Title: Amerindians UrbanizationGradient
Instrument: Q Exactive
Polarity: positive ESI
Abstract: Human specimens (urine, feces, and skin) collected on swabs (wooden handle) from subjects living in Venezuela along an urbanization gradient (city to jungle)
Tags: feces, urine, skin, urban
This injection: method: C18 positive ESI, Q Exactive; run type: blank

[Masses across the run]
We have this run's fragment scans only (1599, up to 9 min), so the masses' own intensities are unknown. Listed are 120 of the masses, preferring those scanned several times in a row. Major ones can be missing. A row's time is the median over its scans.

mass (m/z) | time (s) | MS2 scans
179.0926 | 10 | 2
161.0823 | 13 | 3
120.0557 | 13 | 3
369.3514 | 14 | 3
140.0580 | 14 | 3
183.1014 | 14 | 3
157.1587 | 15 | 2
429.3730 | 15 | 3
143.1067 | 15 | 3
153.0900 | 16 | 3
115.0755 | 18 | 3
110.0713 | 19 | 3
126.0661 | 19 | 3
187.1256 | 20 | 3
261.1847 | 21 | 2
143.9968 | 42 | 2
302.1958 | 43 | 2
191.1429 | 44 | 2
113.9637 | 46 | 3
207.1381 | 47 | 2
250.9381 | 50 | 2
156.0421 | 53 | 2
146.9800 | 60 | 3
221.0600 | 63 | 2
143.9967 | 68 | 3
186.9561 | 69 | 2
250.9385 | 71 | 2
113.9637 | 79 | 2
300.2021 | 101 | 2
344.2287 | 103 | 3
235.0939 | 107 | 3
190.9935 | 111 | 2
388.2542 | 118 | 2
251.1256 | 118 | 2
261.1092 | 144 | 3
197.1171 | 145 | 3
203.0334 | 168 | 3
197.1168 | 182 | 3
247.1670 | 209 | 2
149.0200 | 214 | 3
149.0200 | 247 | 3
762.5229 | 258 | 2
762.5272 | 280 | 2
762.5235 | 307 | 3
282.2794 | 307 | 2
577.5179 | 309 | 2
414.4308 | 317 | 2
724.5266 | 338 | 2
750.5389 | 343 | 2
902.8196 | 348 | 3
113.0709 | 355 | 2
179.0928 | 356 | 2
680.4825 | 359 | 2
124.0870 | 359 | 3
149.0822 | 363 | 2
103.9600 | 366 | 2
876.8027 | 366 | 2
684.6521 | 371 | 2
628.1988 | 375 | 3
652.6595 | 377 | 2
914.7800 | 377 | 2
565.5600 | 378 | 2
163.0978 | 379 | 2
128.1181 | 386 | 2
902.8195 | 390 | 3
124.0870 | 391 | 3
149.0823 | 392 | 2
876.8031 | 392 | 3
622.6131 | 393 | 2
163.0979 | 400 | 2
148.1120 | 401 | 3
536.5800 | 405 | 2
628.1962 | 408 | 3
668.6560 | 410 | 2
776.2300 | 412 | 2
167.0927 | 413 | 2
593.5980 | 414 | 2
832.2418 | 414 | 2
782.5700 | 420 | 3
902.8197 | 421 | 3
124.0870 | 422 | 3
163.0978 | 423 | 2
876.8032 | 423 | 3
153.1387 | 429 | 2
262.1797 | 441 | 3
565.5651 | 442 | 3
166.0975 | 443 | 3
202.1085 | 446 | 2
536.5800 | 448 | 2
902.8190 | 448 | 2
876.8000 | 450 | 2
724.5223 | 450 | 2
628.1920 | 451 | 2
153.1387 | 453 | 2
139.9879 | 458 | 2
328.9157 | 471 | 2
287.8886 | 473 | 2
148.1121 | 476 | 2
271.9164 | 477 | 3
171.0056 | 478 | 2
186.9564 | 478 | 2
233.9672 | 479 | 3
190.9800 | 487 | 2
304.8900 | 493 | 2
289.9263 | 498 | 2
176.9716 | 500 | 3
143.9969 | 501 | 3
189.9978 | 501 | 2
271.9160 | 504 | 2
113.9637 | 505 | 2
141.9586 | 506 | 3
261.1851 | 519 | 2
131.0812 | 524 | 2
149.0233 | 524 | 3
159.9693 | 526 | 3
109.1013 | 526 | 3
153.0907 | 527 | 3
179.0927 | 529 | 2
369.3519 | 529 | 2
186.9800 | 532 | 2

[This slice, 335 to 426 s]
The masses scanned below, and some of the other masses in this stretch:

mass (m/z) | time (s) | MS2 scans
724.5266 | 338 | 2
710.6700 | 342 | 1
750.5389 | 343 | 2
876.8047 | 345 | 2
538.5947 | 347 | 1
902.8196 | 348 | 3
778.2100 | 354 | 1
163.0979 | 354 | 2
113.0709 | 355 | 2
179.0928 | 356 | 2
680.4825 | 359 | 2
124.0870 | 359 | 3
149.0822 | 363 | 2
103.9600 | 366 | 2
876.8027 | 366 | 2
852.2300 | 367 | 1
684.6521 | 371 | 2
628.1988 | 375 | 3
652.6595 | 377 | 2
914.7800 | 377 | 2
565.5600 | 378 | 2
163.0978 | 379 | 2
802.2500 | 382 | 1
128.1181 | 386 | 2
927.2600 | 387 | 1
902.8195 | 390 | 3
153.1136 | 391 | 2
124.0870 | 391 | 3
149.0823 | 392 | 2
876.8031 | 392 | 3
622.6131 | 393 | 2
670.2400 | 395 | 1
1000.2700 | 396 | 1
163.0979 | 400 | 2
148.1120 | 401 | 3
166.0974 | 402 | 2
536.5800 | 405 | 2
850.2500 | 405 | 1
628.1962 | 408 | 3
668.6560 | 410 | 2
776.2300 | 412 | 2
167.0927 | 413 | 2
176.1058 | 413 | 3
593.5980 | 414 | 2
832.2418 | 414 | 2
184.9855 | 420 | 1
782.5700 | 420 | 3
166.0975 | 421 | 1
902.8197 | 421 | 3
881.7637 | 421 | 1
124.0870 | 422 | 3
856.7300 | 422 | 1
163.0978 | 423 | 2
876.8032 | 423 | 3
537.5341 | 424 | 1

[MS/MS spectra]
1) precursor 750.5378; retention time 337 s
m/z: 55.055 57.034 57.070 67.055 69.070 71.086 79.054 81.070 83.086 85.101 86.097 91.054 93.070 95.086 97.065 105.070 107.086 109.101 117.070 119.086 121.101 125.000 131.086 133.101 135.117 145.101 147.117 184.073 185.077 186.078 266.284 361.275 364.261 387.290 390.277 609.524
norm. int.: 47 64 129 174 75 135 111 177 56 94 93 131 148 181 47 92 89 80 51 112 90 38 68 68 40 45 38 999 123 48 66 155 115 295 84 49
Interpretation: Small ions: 133.101 C10H13+, 131.086 C10H11+, 121.101 C9H13+, 119.086 C9H11+, 117.070 C9H9+, 109.101 C8H13+, 107.086 C8H11+, 105.070 C8H9+, 95.086 C7H11+, 93.070 C7H9+, 91.054 C7H7+, 86.097 C5H12N+, 85.101 C6H13+, 83.086 C6H11+, 81.070 C6H9+, 79.054 C6H7+, 71.086 C5H11+, 69.070 C5H9+, 67.055 C5H7+, 57.070 C4H9+, 57.034 C3H5O+. Formula: undetermined. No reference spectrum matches.

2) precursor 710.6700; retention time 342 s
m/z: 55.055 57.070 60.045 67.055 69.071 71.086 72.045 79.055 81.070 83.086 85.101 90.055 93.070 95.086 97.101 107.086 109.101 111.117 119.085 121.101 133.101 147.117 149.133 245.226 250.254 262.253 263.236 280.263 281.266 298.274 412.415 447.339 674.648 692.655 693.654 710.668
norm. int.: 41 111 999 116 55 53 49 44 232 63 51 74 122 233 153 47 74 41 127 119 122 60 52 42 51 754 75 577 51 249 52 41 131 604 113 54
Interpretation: Likely formula C44H87NO5 ([M+H]+, ion C44H88NO5+).
Peak formulas, by exact mass: 55.055 = C4H7+; 57.070 = C4H9+; 60.045 = C2H6NO+; 67.055 = C5H7+; 69.071 = C5H9+; 71.086 = C5H11+; 72.045 = C3H6NO+; 79.055 = C6H7+; 81.070 = C6H9+; 83.086 = C6H11+; 85.101 = C6H13+; 90.055 = C3H8NO2+; 93.070 = C7H9+; 95.086 = C7H11+; 97.101 = C7H13+; 107.086 = C8H11+; 109.101 = C8H13+; 111.117 = C8H15+; 119.085 = C9H11+; 121.101 = C9H13+; 133.101 = C10H13+; 147.117 = C11H15+; 149.133 = C11H17+; 245.226 = C18H29+; 250.254 = C17H32N+; 262.253 = C18H32N+; 263.236 = C18H31O+; 280.263 = C18H34NO+; 298.274 = C18H36NO2+; 412.415 = C26H54NO2+; 674.648 = C44H84NO3+; 692.655 = C44H86NO4+; 710.668 = C44H88NO5+ (precursor)

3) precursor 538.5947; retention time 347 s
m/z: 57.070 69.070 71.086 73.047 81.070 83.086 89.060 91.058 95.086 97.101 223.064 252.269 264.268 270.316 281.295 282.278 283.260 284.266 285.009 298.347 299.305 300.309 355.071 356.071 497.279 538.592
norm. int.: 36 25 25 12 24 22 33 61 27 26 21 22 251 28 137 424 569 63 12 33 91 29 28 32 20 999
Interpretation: Small ions: 89.060 C4H9O2+, 57.070 C4H9+. Formula: undetermined. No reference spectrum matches.

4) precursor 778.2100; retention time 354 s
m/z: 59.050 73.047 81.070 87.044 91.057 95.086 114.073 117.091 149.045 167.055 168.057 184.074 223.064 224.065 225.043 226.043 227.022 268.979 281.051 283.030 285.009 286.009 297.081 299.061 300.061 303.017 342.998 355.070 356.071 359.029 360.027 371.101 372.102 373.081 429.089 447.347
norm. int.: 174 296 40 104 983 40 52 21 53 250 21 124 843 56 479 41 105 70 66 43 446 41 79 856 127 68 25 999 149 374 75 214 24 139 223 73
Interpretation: Likely siloxane background ion.

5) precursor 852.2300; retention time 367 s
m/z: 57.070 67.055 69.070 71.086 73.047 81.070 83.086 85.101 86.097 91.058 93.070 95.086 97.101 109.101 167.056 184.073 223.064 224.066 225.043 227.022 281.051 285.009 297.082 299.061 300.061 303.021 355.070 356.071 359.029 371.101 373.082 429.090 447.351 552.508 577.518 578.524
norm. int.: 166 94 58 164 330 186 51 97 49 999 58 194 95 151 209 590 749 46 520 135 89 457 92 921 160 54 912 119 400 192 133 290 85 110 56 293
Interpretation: Likely siloxane background ion.

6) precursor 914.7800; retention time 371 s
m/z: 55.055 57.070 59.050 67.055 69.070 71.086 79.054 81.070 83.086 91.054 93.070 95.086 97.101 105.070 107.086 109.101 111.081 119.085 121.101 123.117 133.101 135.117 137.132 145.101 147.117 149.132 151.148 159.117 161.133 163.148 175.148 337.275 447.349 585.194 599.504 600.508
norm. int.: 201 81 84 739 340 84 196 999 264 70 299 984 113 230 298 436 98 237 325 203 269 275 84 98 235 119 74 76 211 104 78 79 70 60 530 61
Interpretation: Tentative composition C57H104NO7+.
Peak formulas, by exact mass: 55.055 = C4H7+; 57.070 = C4H9+; 59.050 = C3H7O+; 67.055 = C5H7+; 69.070 = C5H9+; 71.086 = C5H11+; 79.054 = C6H7+; 81.070 = C6H9+; 83.086 = C6H11+; 91.054 = C7H7+; 93.070 = C7H9+; 95.086 = C7H11+; 97.101 = C7H13+; 105.070 = C8H9+; 107.086 = C8H11+; 109.101 = C8H13+; 111.081 = C7H11O+; 119.085 = C9H11+; 121.101 = C9H13+; 123.117 = C9H15+; 133.101 = C10H13+; 135.117 = C10H15+; 137.132 = C10H17+; 145.101 = C11H13+; 147.117 = C11H15+; 149.132 = C11H17+; 151.148 = C11H19+; 159.117 = C12H15+; 161.133 = C12H17+; 163.148 = C12H19+; 175.148 = C13H19+; 337.275 = C21H37O3+; 447.349 = C28H47O4+; 599.504 = C39H67O4+

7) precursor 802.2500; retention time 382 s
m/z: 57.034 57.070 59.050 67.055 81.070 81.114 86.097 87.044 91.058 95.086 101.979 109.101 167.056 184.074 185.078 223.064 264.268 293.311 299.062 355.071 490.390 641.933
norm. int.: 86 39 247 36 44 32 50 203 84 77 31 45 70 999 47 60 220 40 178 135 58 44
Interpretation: Small ions: 95.086 C7H11+, 87.044 C4H7O2+, 59.050 C3H7O+, 57.034 C3H5O+. Formula: undetermined. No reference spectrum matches.

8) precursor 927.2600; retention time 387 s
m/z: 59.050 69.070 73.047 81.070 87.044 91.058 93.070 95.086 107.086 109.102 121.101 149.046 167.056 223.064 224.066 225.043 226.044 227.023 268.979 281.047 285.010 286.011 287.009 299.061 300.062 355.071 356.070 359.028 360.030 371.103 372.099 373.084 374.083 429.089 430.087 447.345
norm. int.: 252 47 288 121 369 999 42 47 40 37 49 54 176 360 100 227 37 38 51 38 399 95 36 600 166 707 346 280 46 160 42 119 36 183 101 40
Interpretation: Small ions: 87.044 C4H7O2+, 81.070 C6H9+, 59.050 C3H7O+. Formula: undetermined. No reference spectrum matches.

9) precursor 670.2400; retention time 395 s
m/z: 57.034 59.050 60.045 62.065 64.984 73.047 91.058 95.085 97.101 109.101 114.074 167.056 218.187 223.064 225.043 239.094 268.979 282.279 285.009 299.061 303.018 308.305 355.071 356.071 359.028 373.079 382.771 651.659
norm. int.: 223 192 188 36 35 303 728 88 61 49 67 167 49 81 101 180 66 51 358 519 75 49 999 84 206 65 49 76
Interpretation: Likely siloxane background ion.

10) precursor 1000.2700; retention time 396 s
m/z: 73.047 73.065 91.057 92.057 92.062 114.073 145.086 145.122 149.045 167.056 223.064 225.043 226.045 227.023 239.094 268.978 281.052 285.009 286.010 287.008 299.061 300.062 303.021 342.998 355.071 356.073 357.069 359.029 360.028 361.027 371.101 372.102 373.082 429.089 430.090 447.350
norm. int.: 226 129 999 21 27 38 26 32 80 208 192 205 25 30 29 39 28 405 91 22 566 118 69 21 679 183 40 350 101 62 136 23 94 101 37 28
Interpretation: Likely siloxane background ion.

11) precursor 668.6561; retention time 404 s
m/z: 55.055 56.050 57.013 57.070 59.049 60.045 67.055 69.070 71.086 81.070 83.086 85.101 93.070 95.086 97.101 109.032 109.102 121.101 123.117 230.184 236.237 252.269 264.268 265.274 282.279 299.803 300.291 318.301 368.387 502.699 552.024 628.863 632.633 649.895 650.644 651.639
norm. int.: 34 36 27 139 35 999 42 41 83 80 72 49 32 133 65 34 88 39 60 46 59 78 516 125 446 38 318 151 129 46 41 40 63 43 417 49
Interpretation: Likely the lipid Cer 42:0;O3 (C42H85NO4, [M+H]+).
Peak formulas, by exact mass: 57.070 = C4H9+; 60.045 = C2H6NO+; 67.055 = C5H7+; 69.070 = C5H9+; 71.086 = C5H11+; 81.070 = C6H9+; 83.086 = C6H11+; 85.101 = C6H13+; 95.086 = C7H11+; 97.101 = C7H13+; 109.102 = C8H13+; 123.117 = C9H15+; 236.237 = C16H30N+; 252.269 = C17H34N+; 264.268 = C18H34N+; 282.279 = C18H36NO+; 300.291 = C18H38NO2+; 318.301 = C18H40NO3+; 368.387 = C24H50NO+; 632.633 = C42H82NO2+; 650.644 = C42H84NO3+

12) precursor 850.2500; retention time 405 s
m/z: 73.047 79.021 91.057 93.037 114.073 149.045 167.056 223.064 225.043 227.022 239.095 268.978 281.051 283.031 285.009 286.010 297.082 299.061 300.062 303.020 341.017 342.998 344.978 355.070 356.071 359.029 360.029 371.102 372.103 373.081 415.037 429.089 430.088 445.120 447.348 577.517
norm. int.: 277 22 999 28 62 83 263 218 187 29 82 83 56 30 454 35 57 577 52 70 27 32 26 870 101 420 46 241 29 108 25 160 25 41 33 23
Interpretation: Likely siloxane background ion.

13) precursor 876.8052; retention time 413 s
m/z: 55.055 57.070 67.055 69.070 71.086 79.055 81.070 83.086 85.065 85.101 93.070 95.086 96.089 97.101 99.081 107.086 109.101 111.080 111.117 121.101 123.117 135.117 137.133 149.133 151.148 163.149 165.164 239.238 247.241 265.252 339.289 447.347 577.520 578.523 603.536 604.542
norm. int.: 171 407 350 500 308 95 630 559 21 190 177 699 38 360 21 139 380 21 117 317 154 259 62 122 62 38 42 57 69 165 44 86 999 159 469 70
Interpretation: Lipid: TG 52:2 (C55H102O6, [M+NH4]+). Only the total of carbons and double bonds is known.
Peak formulas, by exact mass: 55.055 = C4H7+; 57.070 = C4H9+; 67.055 = C5H7+; 69.070 = C5H9+; 71.086 = C5H11+; 79.055 = C6H7+; 81.070 = C6H9+; 83.086 = C6H11+; 85.101 = C6H13+; 93.070 = C7H9+; 95.086 = C7H11+; 97.101 = C7H13+; 107.086 = C8H11+; 109.101 = C8H13+; 111.117 = C8H15+; 121.101 = C9H13+; 123.117 = C9H15+; 135.117 = C10H15+; 137.133 = C10H17+; 149.133 = C11H17+; 151.148 = C11H19+; 165.164 = C12H21+; 239.238 = C16H31O+; 247.241 = C18H31+; 265.252 = C18H33O+; 339.289 = C21H39O3+; 447.347 = C28H47O4+; 577.520 = C37H69O4+; 603.536 = C39H71O4+

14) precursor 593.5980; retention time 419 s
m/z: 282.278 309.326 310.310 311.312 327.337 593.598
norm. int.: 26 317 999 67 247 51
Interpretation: [M+H]+ of C38H76N2O2; probably CCCCCCCCCCCCCCCCCC(=O)NCCNC(=O)CCCCCCCCCCCCCCCCC or a near isomer. Likely class: Fatty Acyls.
Peak formulas, by exact mass: 309.326 = C20H41N2+; 310.310 = C20H40NO+; 327.337 = C20H43N2O+; 593.598 = C38H77N2O2+ (precursor)

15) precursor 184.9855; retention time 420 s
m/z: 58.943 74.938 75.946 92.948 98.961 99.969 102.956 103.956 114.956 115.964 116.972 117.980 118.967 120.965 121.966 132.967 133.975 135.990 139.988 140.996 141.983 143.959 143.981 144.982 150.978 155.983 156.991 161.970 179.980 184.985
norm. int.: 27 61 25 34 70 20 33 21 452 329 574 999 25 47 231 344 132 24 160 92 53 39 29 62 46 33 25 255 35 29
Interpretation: Likely inorganic or metal-containing ion.

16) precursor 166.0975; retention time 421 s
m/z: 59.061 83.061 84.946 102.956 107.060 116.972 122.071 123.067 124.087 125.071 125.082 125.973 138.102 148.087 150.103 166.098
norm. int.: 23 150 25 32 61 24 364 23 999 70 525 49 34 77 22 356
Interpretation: Likely formula C8H11N3O ([M+H]+, ion C8H12N3O+).
Peak formulas, by exact mass: 83.061 = C4H7N2+; 107.060 = C6H7N2+; 122.071 = C6H8N3+; 124.087 = C6H10N3+; 125.071 = C6H9N2O+; 148.087 = C8H10N3+; 166.098 = C8H12N3O+ (precursor)
Chance of each structure for C8H11N3O [M+H]+: N-[(2-methylpyrimidin-4-yl)methyl]acetamide, CC(=O)NCc1ccnc(C)n1, p=0.05; CC(=O)Cc1cnc(C)nc1N (in silico), p=0.05; Cc1ncc(CCC=O)c(N)n1 (in silico), p=0.03; none of these, p=0.87

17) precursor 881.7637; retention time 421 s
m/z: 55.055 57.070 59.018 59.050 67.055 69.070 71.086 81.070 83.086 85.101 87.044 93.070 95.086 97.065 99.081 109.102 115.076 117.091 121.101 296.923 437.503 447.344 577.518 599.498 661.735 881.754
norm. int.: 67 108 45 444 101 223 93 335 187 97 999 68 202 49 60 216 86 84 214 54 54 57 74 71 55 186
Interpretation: Appears at about the same time as scan 13, and together they fit one molecule, C55H102O6, as [M+NH4]+ there and [M+Na]+ here. So this ion is probably C55H102NaO6+.
Peak formulas, by exact mass: 55.055 = C4H7+; 57.070 = C4H9+; 59.050 = C3H7O+; 67.055 = C5H7+; 69.070 = C5H9+; 71.086 = C5H11+; 81.070 = C6H9+; 83.086 = C6H11+; 85.101 = C6H13+; 87.044 = C4H7O2+; 93.070 = C7H9+; 95.086 = C7H11+; 97.065 = C6H9O+; 99.081 = C6H11O+; 109.102 = C8H13+; 115.076 = C6H11O2+; 117.091 = C6H13O2+; 121.101 = C9H13+; 447.344 = C26H48NaO4+; 881.754 = C55H102NaO6+ (precursor)

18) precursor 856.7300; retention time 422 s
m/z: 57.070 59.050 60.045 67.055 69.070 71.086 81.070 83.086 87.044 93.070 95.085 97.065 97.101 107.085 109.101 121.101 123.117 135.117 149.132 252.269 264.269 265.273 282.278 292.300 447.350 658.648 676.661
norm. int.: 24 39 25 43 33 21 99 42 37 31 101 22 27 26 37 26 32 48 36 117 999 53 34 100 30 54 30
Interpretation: Small ions: 95.085 C7H11+, 81.070 C6H9+. Formula: undetermined. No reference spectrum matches.

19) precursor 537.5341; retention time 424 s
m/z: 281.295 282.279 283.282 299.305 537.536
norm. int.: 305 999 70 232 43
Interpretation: Tentatively N-[2-(hexadecanoylamino)ethyl]hexadecanamide, CCCCCCCCCCCCCCCC(=O)NCCNC(=O)CCCCCCCCCCCCCCC or a related isomer (C34H68N2O2, [M+H]+). Likely class: Fatty Acyls.
Peak formulas, by exact mass: 281.295 = C18H37N2+; 282.279 = C18H36NO+; 299.305 = C18H39N2O+; 537.536 = C34H69N2O2+ (precursor)

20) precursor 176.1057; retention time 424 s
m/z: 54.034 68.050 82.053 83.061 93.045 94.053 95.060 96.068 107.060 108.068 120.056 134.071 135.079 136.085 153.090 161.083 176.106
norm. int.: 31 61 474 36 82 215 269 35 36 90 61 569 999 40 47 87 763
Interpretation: Tentative composition C9H15NNaO+. This ion alone may not settle the call.
Peak formulas, by exact mass: 68.050 = C4H6N+; 135.079 = C7H12NaO+; 176.106 = C9H15NNaO+ (precursor)

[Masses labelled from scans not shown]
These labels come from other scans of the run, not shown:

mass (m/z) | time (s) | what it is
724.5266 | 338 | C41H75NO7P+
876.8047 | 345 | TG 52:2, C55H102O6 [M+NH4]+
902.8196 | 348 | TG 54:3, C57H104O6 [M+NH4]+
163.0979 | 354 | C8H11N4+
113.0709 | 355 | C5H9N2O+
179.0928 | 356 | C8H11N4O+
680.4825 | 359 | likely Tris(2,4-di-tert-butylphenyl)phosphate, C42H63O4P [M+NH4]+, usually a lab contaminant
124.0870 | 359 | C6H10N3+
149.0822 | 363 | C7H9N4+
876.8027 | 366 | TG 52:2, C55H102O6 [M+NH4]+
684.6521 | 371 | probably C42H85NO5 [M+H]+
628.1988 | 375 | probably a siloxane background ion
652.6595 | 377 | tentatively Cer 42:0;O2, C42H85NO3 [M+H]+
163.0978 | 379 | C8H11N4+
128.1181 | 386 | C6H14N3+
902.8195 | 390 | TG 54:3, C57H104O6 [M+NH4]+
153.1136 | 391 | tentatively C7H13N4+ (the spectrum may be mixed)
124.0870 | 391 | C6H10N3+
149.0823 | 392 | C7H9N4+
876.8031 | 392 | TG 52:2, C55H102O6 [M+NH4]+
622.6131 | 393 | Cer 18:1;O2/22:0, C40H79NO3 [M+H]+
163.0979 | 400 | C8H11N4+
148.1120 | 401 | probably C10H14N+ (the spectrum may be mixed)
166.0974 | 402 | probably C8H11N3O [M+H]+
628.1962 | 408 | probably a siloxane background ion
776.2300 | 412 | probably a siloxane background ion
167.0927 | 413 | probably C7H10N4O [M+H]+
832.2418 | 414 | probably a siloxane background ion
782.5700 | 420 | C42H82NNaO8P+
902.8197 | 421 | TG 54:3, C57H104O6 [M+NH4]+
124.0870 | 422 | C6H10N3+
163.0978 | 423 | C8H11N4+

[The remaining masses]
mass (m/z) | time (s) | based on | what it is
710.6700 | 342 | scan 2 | probably C44H87NO5 [M+H]+
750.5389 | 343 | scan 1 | unknown
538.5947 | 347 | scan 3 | unknown
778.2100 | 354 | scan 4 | probably a siloxane background ion
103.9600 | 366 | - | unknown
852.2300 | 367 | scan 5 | probably a siloxane background ion
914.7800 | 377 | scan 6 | tentatively C57H104NO7+
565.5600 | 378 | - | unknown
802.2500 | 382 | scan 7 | unknown
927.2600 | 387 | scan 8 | unknown
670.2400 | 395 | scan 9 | probably a siloxane background ion
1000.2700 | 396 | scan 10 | probably a siloxane background ion
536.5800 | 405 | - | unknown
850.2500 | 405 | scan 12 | probably a siloxane background ion
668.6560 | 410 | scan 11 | likely Cer 42:0;O3, C42H85NO4 [M+H]+
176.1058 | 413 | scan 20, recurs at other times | tentatively C9H15NNaO+ (perhaps background, or a peak's tail)
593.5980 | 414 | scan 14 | likely CCCCCCCCCCCCCCCCCC(=O)NCCNC(=O)CCCCCCCCCCCCCCCCC or an isomer, C38H76N2O2 [M+H]+, usually a lab contaminant
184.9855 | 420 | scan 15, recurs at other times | probably an inorganic or metal-containing ion (perhaps background, or a peak's tail)
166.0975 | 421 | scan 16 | probably C8H11N3O [M+H]+
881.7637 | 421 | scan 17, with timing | probably [M+Na]+ of the molecule that gives 876.8032 (TG 52:2)
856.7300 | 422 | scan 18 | unknown
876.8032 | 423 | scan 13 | TG 52:2, C55H102O6 [M+NH4]+
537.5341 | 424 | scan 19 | tentatively N-[2-(hexadecanoylamino)ethyl]hexadecanamide or an isomer, C34H68N2O2 [M+H]+, usually a lab contaminant

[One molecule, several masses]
- At 423 s, 2 masses probably come from one molecule, TG 52:2 (C55H102O6): 876.8032 [M+NH4]+ and 881.7637 [M+Na]+.